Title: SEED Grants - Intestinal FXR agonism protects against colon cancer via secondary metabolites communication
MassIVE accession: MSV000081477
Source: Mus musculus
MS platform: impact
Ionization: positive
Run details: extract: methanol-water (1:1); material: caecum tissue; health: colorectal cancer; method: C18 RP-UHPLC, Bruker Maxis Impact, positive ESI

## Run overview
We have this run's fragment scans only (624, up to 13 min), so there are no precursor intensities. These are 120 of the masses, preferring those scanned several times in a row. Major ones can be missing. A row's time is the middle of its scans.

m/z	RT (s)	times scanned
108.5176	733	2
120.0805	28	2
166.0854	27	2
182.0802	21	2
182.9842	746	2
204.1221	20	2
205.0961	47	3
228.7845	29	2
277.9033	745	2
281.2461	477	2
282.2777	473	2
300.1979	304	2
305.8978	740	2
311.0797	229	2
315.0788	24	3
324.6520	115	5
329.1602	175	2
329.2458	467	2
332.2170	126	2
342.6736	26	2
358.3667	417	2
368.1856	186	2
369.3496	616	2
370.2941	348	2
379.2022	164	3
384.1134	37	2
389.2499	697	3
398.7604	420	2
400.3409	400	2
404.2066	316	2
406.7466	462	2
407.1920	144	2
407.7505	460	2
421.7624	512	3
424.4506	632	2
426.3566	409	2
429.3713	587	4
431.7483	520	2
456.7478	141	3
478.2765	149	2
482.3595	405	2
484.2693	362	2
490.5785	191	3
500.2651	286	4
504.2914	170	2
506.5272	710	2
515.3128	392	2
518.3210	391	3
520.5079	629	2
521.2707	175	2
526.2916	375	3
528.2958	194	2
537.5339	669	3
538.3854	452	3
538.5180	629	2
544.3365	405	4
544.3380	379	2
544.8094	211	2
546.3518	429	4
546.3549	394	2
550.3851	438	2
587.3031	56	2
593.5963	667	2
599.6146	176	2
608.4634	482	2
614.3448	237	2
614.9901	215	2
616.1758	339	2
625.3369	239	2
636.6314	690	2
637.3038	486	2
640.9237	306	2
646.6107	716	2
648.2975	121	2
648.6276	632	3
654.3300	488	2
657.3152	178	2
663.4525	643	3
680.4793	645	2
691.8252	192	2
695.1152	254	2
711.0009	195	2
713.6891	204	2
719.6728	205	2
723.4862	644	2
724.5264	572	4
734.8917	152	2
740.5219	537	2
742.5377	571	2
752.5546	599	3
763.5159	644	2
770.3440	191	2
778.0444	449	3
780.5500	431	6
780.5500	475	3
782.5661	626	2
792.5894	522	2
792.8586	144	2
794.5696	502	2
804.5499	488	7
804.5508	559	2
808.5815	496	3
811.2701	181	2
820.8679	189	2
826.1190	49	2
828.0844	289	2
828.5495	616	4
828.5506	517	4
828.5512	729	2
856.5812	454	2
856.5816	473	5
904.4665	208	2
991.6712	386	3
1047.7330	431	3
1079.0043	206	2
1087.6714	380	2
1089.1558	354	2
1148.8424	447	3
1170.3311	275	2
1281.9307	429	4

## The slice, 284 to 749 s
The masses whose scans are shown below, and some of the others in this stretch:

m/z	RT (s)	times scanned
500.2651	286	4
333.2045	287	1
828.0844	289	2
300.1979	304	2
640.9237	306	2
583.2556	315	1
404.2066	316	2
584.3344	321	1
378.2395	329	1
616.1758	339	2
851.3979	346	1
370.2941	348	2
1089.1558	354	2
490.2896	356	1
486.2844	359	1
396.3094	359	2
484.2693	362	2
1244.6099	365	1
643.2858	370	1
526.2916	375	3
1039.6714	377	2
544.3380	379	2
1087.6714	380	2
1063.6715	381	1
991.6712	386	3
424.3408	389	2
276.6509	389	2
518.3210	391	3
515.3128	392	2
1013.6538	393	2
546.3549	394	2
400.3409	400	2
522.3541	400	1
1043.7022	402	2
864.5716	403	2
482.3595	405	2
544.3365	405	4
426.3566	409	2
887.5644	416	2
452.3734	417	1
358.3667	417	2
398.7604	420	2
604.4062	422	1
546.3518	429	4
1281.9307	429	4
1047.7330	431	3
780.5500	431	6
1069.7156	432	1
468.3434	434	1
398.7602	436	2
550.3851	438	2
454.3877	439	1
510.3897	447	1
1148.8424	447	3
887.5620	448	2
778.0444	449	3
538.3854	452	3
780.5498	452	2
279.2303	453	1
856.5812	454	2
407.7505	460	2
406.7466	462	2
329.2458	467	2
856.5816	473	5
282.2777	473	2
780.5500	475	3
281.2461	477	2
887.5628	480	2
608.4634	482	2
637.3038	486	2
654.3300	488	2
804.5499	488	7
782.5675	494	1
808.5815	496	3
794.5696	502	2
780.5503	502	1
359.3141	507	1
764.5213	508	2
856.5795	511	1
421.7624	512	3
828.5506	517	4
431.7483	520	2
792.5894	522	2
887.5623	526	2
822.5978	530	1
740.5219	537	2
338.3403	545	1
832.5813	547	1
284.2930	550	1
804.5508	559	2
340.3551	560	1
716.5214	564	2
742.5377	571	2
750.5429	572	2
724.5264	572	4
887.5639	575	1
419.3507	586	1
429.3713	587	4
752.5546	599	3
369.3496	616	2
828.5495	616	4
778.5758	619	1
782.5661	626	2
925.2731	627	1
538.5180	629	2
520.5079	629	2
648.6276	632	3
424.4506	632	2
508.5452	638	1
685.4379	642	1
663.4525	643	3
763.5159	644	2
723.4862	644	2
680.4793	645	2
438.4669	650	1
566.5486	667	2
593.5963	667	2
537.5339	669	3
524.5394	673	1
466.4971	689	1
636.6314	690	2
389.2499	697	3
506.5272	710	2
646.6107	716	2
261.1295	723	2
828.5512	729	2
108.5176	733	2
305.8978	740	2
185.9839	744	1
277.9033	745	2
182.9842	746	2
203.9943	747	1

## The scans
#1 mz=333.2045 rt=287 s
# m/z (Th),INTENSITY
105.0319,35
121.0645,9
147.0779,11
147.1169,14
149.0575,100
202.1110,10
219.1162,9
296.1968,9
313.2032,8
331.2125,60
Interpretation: Low-mass fragments fit 147.1169 C11H15+, 121.0645 C8H9O+. Formula: undetermined. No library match.

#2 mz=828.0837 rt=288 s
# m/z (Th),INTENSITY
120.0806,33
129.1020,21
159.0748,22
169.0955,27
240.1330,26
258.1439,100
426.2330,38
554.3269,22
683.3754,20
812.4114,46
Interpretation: Low-mass fragments fit 129.1020 C6H13N2O+, 120.0806 C8H10N+. Possible markers: 120.0806 (phenylalanine immonium). Formula: undetermined. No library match.

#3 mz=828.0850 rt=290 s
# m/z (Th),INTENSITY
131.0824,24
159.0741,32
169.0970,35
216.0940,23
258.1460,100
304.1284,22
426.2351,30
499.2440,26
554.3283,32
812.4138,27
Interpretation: Formula: undetermined. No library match.

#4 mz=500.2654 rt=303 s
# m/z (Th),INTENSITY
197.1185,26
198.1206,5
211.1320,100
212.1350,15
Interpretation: Ion formula probably C28H38NO7+. This scan alone may not settle the call. Estimated probability 0.64.
Assigned peaks: 211.1320 = C12H19O3+; 197.1185 = C14H15N+•

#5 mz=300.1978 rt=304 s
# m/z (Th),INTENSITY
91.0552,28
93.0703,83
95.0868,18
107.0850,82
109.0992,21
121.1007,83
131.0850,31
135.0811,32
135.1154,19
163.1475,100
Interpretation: Ion formula probably C16H30NO2S+. Estimated probability 0.65.
Assigned peaks: 163.1475 = C12H19+; 135.1154 = C10H15+; 131.0850 = C10H11+; 121.1007 = C9H13+; 107.0850 = C8H11+; 93.0703 = C7H9+

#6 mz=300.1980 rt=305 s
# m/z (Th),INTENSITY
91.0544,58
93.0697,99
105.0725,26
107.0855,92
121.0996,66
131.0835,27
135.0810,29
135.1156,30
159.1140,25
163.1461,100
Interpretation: Low-mass fragments fit 135.1156 C10H15+, 107.0855 C8H11+, 93.0697 C7H9+, 91.0544 C7H7+. Possible markers: 91.0544 (benzyl or tropylium). Formula: undetermined. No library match.

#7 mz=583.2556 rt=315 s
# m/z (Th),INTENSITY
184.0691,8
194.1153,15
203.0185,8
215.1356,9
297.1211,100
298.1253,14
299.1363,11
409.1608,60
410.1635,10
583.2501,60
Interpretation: Ion formula probably C33H35N4O6+. Estimated probability 0.66.
Assigned peaks: 583.2501 = C33H35N4O6+ precursor; 299.1363 = C17H19N2O3+; 297.1211 = C17H17N2O3+

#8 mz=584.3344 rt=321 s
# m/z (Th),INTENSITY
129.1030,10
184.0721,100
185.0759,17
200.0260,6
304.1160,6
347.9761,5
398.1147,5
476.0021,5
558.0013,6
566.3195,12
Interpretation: A weak lead: PC 22:5, C30H50NO8P, [M+H]+. Estimated probability 0.56.
Assigned peaks: 566.3195 = C30H49NO7P+; 184.0721 = C5H15NO4P+

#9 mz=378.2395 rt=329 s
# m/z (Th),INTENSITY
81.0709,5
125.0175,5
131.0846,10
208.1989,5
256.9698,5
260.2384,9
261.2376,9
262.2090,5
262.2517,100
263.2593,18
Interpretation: Ion formula probably C18H37NO5P+.

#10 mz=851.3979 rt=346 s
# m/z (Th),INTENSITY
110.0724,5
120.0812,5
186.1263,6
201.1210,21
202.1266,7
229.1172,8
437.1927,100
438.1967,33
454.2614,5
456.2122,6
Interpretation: Ion formula probably C48H60NaO12+. Another ion of the same compound would help confirm this. Estimated probability 0.58.

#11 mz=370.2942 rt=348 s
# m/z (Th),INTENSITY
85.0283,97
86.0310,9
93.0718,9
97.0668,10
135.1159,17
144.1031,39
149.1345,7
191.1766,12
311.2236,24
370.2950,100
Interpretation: Ion formula C21H40NO4+; adduct and structure open. This scan alone may not settle the call. Estimated probability 0.95.
Assigned peaks: 370.2950 = C21H40NO4+ precursor; 135.1159 = C10H15+; 85.0283 = C4H5O2+

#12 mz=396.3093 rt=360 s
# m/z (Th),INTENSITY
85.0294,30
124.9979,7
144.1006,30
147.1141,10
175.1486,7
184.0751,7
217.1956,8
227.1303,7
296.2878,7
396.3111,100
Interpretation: Ion formula probably C23H42NO4+.

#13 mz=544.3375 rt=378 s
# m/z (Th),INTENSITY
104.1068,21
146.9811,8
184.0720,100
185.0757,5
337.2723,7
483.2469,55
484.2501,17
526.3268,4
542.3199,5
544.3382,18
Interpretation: Likely the lipid LPC 20:4 (C28H50NO7P, [M+H]+). Estimated probability 0.73.
Assigned peaks: 544.3382 = C28H51NO7P+ precursor; 526.3268 = C28H49NO6P+; 337.2723 = C21H37O3+; 184.0720 = C5H15NO4P+; 104.1068 = C5H14NO+

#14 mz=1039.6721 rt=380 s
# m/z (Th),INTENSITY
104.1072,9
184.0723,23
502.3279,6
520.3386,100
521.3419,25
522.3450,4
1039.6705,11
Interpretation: Ion formula probably C52H101N2O14P2+. Some main peaks are unassigned, so the spectrum may be mixed.

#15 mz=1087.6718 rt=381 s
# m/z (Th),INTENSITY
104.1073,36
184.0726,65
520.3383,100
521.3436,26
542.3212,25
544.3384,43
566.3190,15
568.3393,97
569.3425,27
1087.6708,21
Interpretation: Elutes with scan 13, and together they fit one molecule, C28H50NO7P, as [M+H]+ there and [2M+H]+ here. So this ion is probably C56H101N2O14P2+.

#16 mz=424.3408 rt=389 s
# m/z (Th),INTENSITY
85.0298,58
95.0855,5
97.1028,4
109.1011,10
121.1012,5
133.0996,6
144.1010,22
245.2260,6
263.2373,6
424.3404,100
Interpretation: Ion formula probably C25H46NO4+. This scan alone may not settle the call.

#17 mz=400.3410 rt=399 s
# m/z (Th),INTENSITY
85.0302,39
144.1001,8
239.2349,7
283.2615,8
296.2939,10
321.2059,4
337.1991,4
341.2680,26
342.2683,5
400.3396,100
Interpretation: Ion formula C23H46NO4+; adduct and structure open. This scan alone may not settle the call.

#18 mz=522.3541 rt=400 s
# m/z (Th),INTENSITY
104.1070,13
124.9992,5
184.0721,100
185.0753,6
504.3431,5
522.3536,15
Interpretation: lysophosphatidylcholine; LPC 18:1; C26H52NO7P; [M+H]+.
Assigned peaks: 522.3536 = C26H53NO7P+ precursor; 504.3431 = C26H51NO6P+; 184.0721 = C5H15NO4P+; 124.9992 = C2H6O4P+; 104.1070 = C5H14NO+

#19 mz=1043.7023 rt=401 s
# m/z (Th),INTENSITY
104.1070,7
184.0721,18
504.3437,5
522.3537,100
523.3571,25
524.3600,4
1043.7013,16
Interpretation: Appears at about the same time as scan 18, and together they fit one molecule, C26H52NO7P, as [M+H]+ there and [2M+H]+ here. So this ion is probably C52H105N2O14P2+.

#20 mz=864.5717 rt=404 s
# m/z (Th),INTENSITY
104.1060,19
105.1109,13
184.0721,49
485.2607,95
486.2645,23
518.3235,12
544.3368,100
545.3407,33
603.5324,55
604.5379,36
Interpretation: Ion formula probably C48H83NO10P+. Estimated probability 0.80.
Assigned peaks: 604.5379 = C35H75NO4P+; 603.5324 = C39H71O4+; 544.3368 = C28H51NO7P+; 518.3235 = C26H49NO7P+; 184.0721 = C5H15NO4P+; 104.1060 = C5H14NO+

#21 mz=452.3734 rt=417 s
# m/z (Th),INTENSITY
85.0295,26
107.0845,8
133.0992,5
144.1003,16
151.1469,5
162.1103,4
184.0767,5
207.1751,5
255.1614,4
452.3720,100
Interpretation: Ion formula probably C27H50NO4+. This scan alone may not settle the call.

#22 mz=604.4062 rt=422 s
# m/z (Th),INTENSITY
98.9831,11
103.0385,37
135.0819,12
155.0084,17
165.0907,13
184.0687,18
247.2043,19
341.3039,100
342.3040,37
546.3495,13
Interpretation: [M+NH4]+ of C31H54O10; best candidate, uncertain: CCCCCCCCCc1ccc(OCCOCCOCCOCCOCCOCCOCCOCC(=O)O)cc1. This scan alone may not settle the call. Estimated probability 0.51.
Ranked candidates for C31H54O10 [M+NH4]+: 0.51 CCCCCCCCCc1ccc(OCCOCCOCCOCCOCCOCCOCCOCC(=O)O)cc1; 0.05 CCC(C)CCC(CC)c1ccc(OCCOCCOCCOCCOCCOCCOCCOCC(=O)O)cc1; 0.44 not listed
Assigned peaks: 341.3039 = C21H41O3+; 247.2043 = C17H27O+; 165.0907 = C10H13O2+; 103.0385 = C4H7O3+

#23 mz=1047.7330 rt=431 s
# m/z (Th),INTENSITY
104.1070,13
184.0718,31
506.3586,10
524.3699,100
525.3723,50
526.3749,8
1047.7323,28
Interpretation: Ion formula C52H109N2O14P2+; adduct and structure open. Some main peaks are unassigned, so the spectrum may be mixed.

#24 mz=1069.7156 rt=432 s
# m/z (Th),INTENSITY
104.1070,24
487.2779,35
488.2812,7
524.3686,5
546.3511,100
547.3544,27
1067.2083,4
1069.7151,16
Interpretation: Ion formula C52H108N2NaO14P2+; adduct and structure open. Some main peaks are unassigned, so the spectrum may be mixed.

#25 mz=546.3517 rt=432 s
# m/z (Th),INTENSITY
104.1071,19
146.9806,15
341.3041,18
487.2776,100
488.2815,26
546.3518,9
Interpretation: LPC 18:0, C26H54NO7P, [M+Na]+ (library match).
Assigned peaks: 546.3518 = C26H54NNaO7P+ precursor; 487.2776 = C23H45NaO7P+; 341.3041 = C21H41O3+; 146.9806 = C2H5NaO4P+; 104.1071 = C5H14NO+

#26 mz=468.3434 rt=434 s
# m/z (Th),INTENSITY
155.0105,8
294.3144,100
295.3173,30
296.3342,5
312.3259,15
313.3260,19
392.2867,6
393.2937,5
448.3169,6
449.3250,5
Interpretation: Likely the lipid LPE O-18:0 (C23H50NO6P, [M+H]+). Estimated probability 0.85.
Assigned peaks: 312.3259 = C20H42NO+; 294.3144 = C20H40N+; 155.0105 = C3H8O5P+

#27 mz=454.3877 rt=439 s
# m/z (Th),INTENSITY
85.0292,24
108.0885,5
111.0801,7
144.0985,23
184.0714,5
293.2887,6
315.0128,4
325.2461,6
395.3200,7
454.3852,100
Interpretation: Ion formula probably C27H52NO4+.

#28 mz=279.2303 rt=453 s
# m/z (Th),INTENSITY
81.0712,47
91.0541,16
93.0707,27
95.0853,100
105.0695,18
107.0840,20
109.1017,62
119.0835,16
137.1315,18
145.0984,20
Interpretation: Ion formula C18H31O2+; adduct and structure open. This scan alone may not settle the call. Estimated probability 0.98.
Assigned peaks: 137.1315 = C10H17+; 109.1017 = C8H13+; 105.0695 = C8H9+; 95.0853 = C7H11+; 91.0541 = C7H7+

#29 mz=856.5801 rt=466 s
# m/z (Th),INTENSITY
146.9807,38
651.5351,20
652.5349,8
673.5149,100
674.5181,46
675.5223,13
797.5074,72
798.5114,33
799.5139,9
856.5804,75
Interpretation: A weak lead: PC 40:6, C48H84NO8P, [M+Na]+. Estimated probability 0.56.
Assigned peaks: 856.5804 = C48H84NNaO8P+ precursor; 797.5074 = C45H75NaO8P+; 652.5349 = C37H76NNaO4P+; 146.9807 = C2H5NaO4P+

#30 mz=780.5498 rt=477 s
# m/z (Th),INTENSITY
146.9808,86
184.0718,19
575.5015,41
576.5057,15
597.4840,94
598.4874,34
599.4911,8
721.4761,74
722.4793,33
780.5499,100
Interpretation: Likely formula C42H80NO8P ([M+Na]+, ion C42H80NNaO8P+). Estimated probability 0.74.
Assigned peaks: 780.5499 = C42H80NNaO8P+ precursor; 721.4761 = C39H71NaO8P+; 146.9808 = C2H5NaO4P+

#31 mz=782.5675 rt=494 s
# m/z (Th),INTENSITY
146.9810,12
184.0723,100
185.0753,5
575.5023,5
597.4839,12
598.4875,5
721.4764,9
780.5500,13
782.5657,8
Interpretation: Ion formula probably C44H81NO8P+. Estimated probability 0.70.
Assigned peaks: 782.5657 = C44H81NO8P+ precursor; 575.5023 = C37H67O4+; 184.0723 = C5H15NO4P+

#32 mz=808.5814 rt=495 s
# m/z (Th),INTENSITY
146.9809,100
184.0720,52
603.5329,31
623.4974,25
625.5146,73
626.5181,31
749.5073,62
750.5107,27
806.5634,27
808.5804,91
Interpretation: Likely the lipid PC 36:2 (C44H84NO8P, [M+Na]+). Another ion of the same compound would help confirm this. Estimated probability 0.86.
Assigned peaks: 808.5804 = C44H84NNaO8P+ precursor; 749.5073 = C41H75NaO8P+; 146.9809 = C2H5NaO4P+

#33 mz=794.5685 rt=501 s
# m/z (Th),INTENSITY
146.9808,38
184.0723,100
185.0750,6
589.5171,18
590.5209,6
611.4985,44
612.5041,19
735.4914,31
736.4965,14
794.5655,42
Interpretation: Ion formula probably C43H82NNaO8P+. Estimated probability 0.67.
Assigned peaks: 794.5655 = C43H82NNaO8P+ precursor; 735.4914 = C40H73NaO8P+; 146.9808 = C2H5NaO4P+

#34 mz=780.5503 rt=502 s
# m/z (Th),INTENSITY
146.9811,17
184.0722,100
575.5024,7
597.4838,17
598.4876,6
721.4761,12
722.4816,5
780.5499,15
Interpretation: Ion formula probably C42H80NNaO8P+. Estimated probability 0.62.
Assigned peaks: 780.5499 = C42H80NNaO8P+ precursor; 721.4761 = C39H71NaO8P+; 146.9811 = C2H5NaO4P+

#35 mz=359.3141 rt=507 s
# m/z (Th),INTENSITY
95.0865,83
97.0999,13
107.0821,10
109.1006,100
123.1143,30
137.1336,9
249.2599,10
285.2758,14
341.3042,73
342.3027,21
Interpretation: Likely the lipid MG 18:0 (C21H42O4, [M+H]+). This scan alone may not settle the call. Estimated probability 0.84.
Assigned peaks: 341.3042 = C21H41O3+; 109.1006 = C8H13+; 97.0999 = C7H13+

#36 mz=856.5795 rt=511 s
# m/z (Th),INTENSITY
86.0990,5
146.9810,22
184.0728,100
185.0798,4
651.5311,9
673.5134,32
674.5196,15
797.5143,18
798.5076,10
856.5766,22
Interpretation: Ion formula C48H84NNaO8P+; adduct and structure open. This scan alone may not settle the call. Estimated probability 0.95.
Assigned peaks: 856.5766 = C48H84NNaO8P+ precursor; 185.0798 = C9H13O4+; 146.9810 = C2H5NaO4P+

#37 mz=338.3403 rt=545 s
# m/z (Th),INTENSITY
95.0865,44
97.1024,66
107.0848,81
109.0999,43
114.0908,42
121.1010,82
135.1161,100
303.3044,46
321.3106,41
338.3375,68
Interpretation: Losses from the precursor: H2O + NH3 to 303.3044. Candidate ion formulas, none certain: C22H44NO+, score 0.91. The first would be C22H43NO as [M+H]+. Assuming C22H44NO+: peaks explained: 303.3044 C22H39+, 135.1161 C10H15+, 121.1010 C9H13+, 114.0908 C6H12NO+, 109.0999 C8H13+, 107.0848 C8H11+. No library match.

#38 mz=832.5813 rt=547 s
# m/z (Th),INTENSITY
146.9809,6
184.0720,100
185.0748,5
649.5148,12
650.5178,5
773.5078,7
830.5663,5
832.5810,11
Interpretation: Ion formula probably C46H84NNaO8P+. Estimated probability 0.61.
Assigned peaks: 832.5810 = C46H84NNaO8P+ precursor; 773.5078 = C43H75NaO8P+; 146.9809 = C2H5NaO4P+

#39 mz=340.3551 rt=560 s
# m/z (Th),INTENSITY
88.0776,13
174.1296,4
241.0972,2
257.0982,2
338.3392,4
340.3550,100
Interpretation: Ion formula probably C22H46NO+. This scan alone may not settle the call.

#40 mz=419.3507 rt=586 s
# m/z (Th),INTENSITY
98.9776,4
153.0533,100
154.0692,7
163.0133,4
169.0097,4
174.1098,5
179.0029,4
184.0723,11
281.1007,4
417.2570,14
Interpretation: Ion formula probably C27H47O3+. Estimated probability 0.76.
Ranked candidates for C27H46O3 [M+H]+: 0.10 methyl 4-nonadecoxybenzoate, CCCCCCCCCCCCCCCCCCCOc1ccc(C(=O)OC)cc1; 0.90 not listed
Assigned peaks: 153.0533 = C8H9O3+

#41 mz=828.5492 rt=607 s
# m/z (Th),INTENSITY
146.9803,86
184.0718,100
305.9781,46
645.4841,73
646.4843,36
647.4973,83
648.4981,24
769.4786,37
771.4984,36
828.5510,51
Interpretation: Ion formula probably C46H80NNaO8P+. Estimated probability 0.79.
Assigned peaks: 828.5510 = C46H80NNaO8P+ precursor; 769.4786 = C43H71NaO8P+; 146.9803 = C2H5NaO4P+

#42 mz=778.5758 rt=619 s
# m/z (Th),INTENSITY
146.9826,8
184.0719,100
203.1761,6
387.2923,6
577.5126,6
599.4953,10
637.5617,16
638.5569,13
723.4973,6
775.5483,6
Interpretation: Ion formula probably C45H81NO7P+. Estimated probability 0.85.
Assigned peaks: 638.5569 = C43H74O3+•; 184.0719 = C5H15NO4P+

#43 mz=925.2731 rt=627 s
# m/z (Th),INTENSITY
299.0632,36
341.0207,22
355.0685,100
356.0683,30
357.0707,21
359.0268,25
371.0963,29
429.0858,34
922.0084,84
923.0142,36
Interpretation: Likely siloxane background ion. Estimated probability 0.95.

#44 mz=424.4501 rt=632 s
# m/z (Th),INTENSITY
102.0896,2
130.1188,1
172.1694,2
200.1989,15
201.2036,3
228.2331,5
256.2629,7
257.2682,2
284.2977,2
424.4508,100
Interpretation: Ion formula probably C28H58NO+. This scan alone may not settle the call. Estimated probability 0.83.
Ranked candidates for C28H57NO [M+H]+: 0.30 N-octadecyldecanamide, CCCCCCCCCCCCCCCCCCNC(=O)CCCCCCCCC; 0.08 N-hexadecyldodecanamide, CCCCCCCCCCCCCCCCNC(=O)CCCCCCCCCCC; 0.62 not listed
Assigned peaks: 424.4508 = C28H58NO+ precursor; 256.2629 = C16H34NO+; 200.1989 = C12H26NO+; 172.1694 = C10H22NO+

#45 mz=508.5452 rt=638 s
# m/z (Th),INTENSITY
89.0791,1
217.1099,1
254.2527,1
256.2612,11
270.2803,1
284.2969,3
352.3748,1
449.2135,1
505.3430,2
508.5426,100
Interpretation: Likely formula C34H69NO ([M+H]+, ion C34H70NO+). Estimated probability 0.72.
Ranked candidates for C34H69NO [M+H]+: 0.30 N-octadecylhexadecanamide, CCCCCCCCCCCCCCCCCCNC(=O)CCCCCCCCCCCCCCC; 0.06 N-hexadecyloctadecanamide, CCCCCCCCCCCCCCCCCC(=O)NCCCCCCCCCCCCCCCC; 0.64 not listed
Assigned peaks: 508.5426 = C34H70NO+ precursor; 256.2612 = C16H34NO+

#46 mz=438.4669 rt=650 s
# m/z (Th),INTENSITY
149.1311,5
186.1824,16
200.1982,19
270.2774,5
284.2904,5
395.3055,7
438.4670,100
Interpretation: Ion formula probably C29H60NO+.

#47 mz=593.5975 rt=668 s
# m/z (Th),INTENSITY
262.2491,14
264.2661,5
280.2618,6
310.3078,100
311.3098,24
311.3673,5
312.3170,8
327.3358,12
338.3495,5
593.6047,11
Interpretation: [M+H]+ of C38H76N2O2; probably CCCCCCCCCCCCCCCCCC(=O)NCCNC(=O)CCCCCCCCCCCCCCCCC or a near isomer. Estimated probability 0.73.
Assigned peaks: 327.3358 = C20H43N2O+; 311.3673 = C22H47+; 310.3078 = C20H40NO+; 280.2618 = C18H34NO+; 264.2661 = C18H34N+

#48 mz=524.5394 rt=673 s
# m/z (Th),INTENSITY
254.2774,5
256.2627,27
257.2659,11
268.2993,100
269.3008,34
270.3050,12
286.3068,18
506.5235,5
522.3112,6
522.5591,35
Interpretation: Likely formula C34H69NO2 ([M+H]+, ion C34H70NO2+). This scan alone may not settle the call. Estimated probability 0.86.
Ranked candidates for C34H69NO2 [M+H]+: 0.23 N-[(2S,3R)-3-hydroxyoctadecan-2-yl]hexadecanamide, CCCCCCCCCCCCCCCC(=O)NC(C)C(O)CCCCCCCCCCCCCCC; 0.77 not listed
Assigned peaks: 268.2993 = C18H38N+; 256.2627 = C16H34NO+

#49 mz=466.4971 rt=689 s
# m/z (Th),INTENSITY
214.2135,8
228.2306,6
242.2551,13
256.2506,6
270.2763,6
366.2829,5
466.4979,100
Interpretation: Ion formula probably C31H64NO+. This scan alone may not settle the call.

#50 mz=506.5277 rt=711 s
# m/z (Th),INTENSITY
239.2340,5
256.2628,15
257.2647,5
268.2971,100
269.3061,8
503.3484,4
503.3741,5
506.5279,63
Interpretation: Ion formula C34H68NO+; adduct and structure open. This scan alone may not settle the call. Some main peaks are unassigned, so the spectrum may be mixed.

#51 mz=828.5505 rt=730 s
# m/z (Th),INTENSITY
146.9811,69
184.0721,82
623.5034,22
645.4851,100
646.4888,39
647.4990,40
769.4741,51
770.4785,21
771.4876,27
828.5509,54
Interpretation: A weak lead: PC 38:6, C46H80NO8P, [M+Na]+. Estimated probability 0.65.
Assigned peaks: 828.5509 = C46H80NNaO8P+ precursor; 771.4876 = C43H73NaO8P+; 769.4741 = C43H71NaO8P+; 146.9811 = C2H5NaO4P+

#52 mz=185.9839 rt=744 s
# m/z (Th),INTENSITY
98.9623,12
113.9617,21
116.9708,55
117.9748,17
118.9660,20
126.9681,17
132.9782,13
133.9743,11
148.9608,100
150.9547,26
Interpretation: Likely inorganic or metal-containing ion. Estimated probability 0.80.

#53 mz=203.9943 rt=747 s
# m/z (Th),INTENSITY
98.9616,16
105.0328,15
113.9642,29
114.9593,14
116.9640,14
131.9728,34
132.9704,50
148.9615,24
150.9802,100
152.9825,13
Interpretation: Likely inorganic or metal-containing ion. Estimated probability 0.65.

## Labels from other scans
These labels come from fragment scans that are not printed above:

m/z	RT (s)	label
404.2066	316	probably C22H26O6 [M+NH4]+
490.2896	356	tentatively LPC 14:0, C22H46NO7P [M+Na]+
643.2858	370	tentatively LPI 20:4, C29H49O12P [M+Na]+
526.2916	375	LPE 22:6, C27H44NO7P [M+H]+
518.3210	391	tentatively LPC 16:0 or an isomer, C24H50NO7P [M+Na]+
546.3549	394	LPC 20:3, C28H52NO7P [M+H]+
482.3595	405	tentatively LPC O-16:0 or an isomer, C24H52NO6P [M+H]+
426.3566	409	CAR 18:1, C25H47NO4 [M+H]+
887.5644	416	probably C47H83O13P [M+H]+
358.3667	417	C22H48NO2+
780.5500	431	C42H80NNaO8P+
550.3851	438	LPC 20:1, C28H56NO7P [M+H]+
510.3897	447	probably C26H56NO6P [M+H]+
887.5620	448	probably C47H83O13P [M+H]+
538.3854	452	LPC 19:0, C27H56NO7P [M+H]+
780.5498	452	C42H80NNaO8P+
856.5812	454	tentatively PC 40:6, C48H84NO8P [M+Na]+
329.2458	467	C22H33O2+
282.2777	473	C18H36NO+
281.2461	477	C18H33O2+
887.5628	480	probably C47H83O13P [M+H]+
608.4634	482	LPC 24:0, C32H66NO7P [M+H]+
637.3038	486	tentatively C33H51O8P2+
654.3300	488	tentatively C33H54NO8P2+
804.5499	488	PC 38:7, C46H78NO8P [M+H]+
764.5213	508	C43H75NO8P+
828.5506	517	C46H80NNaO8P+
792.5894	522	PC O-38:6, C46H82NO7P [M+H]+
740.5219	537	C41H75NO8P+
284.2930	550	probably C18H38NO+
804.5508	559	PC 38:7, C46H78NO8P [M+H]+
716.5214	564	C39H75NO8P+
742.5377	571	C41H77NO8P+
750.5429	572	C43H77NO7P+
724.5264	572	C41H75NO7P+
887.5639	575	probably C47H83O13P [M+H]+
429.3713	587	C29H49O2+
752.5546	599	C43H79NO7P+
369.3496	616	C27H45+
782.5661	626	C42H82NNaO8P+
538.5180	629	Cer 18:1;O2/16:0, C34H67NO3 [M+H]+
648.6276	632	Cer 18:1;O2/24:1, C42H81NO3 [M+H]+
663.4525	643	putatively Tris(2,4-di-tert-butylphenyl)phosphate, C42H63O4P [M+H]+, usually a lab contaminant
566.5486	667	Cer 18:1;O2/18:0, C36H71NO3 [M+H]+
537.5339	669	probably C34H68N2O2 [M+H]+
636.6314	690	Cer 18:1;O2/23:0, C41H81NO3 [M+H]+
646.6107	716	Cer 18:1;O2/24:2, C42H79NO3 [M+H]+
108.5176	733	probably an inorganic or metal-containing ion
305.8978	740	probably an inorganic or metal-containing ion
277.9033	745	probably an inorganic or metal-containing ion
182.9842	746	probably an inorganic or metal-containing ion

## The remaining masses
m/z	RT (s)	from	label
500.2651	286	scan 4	tentatively C28H38NO7+
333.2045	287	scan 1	unlabelled
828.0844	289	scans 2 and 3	unlabelled
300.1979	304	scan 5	tentatively C16H30NO2S+
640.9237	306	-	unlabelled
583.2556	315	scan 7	tentatively C33H35N4O6+
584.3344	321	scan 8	tentatively PC 22:5, C30H50NO8P [M+H]+
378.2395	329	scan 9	tentatively C18H37NO5P+
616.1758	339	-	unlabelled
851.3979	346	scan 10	tentatively C48H60NaO12+
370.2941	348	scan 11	probably C21H40NO4+
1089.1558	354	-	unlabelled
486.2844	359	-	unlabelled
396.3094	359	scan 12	tentatively C23H42NO4+
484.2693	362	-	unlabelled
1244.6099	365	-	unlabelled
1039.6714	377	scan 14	tentatively C52H101N2O14P2+ (the spectrum may be mixed)
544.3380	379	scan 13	likely LPC 20:4, C28H50NO7P [M+H]+
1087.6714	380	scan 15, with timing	probably [2M+H]+ of the molecule that gives 544.3380 (likely LPC 20:4)
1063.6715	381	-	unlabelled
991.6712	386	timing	probably [2M+H]+ of the molecule that gives 518.3210 (tentatively LPC 16:0 or an isomer)
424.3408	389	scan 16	tentatively C25H46NO4+
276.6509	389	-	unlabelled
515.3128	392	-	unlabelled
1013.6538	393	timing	probably [2M+Na]+ of the molecule that gives 518.3210 (tentatively LPC 16:0 or an isomer)
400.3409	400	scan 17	probably C23H46NO4+
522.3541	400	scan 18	LPC 18:1, C26H52NO7P [M+H]+
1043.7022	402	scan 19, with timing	probably [2M+H]+ of the molecule that gives 522.3541 (LPC 18:1)
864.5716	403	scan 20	tentatively C48H83NO10P+
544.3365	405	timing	probably [M+Na]+ of the molecule that gives 522.3541 (LPC 18:1)
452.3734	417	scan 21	tentatively C27H50NO4+
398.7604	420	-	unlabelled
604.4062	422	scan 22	tentatively CCCCCCCCCc1ccc(OCCOCCOCCOCCOCCOCCOCCOCC(=O)O)cc1, C31H54O10 [M+NH4]+, usually a lab contaminant
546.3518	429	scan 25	putatively LPC 18:0, C26H54NO7P [M+Na]+
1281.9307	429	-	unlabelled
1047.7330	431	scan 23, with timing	probably [2M+H]+ of the molecule that gives 546.3518 (putatively LPC 18:0)
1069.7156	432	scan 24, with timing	probably [2M+Na]+ of the molecule that gives 546.3518 (putatively LPC 18:0)
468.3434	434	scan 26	likely LPE O-18:0, C23H50NO6P [M+H]+
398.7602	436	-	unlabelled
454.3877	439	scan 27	tentatively C27H52NO4+
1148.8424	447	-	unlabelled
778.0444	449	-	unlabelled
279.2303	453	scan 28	probably C18H31O2+
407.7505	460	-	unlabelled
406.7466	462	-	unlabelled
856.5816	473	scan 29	tentatively PC 40:6, C48H84NO8P [M+Na]+
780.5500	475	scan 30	probably C42H80NO8P [M+Na]+
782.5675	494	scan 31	tentatively C44H81NO8P+
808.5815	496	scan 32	likely PC 36:2, C44H84NO8P [M+Na]+
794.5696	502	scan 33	tentatively C43H82NNaO8P+
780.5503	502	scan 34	tentatively C42H80NNaO8P+
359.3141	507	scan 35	likely MG 18:0, C21H42O4 [M+H]+
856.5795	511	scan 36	probably C48H84NNaO8P+
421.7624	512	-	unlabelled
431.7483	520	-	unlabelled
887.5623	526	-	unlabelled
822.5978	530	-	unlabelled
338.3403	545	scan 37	unlabelled
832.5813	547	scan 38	tentatively C46H84NNaO8P+
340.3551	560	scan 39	tentatively C22H46NO+
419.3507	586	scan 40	tentatively C27H47O3+
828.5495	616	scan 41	tentatively C46H80NNaO8P+
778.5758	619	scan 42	tentatively C45H81NO7P+
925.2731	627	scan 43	probably a siloxane background ion
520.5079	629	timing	probably [M+H-H2O]+ of the molecule that gives 538.5180 (Cer 18:1;O2/16:0)
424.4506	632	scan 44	tentatively C28H58NO+
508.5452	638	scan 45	probably C34H69NO [M+H]+
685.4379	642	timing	probably [M+Na]+ of the molecule that gives 663.4525 (putatively Tris(2,4-di-tert-butylphenyl)phosphate), usually a lab contaminant
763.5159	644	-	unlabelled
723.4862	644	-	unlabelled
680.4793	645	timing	probably [M+NH4]+ of the molecule that gives 663.4525 (putatively Tris(2,4-di-tert-butylphenyl)phosphate), usually a lab contaminant
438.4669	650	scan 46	tentatively C29H60NO+
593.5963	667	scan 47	likely CCCCCCCCCCCCCCCCCC(=O)NCCNC(=O)CCCCCCCCCCCCCCCCC or an isomer, C38H76N2O2 [M+H]+, usually a lab contaminant
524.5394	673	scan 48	probably C34H69NO2 [M+H]+
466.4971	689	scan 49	tentatively C31H64NO+
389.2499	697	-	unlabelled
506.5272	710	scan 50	probably C34H68NO+ (the spectrum may be mixed)
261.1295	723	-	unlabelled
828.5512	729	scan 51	tentatively PC 38:6, C46H80NO8P [M+Na]+
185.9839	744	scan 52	probably an inorganic or metal-containing ion
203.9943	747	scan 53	probably an inorganic or metal-containing ion

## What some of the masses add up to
- At 379 s, 2 masses probably come from one molecule, likely LPC 20:4 (C28H50NO7P): 544.3380 [M+H]+ and 1087.6714 [2M+H]+.
- At 391 s, 3 masses probably come from one molecule, tentatively LPC 16:0 or an isomer (C24H50NO7P): 518.3210 [M+Na]+, 991.6712 [2M+H]+ and 1013.6538 [2M+Na]+.
- At 400 s, 3 masses probably come from one molecule, LPC 18:1 (C26H52NO7P): 522.3541 [M+H]+, 544.3365 [M+Na]+ and 1043.7022 [2M+H]+.
- At 429 s, 3 masses probably come from one molecule, putatively LPC 18:0 (C26H54NO7P): 546.3518 [M+Na]+, 1047.7330 [2M+H]+ and 1069.7156 [2M+Na]+.
- At 629 s, 2 masses probably come from one molecule, Cer 18:1;O2/16:0 (C34H67NO3): 538.5180 [M+H]+ and 520.5079 [M+H-H2O]+.
- At 643 s, 3 masses probably come from one molecule, putatively Tris(2,4-di-tert-butylphenyl)phosphate (C42H63O4P), usually a lab contaminant: 663.4525 [M+H]+, 685.4379 [M+Na]+ and 680.4793 [M+NH4]+.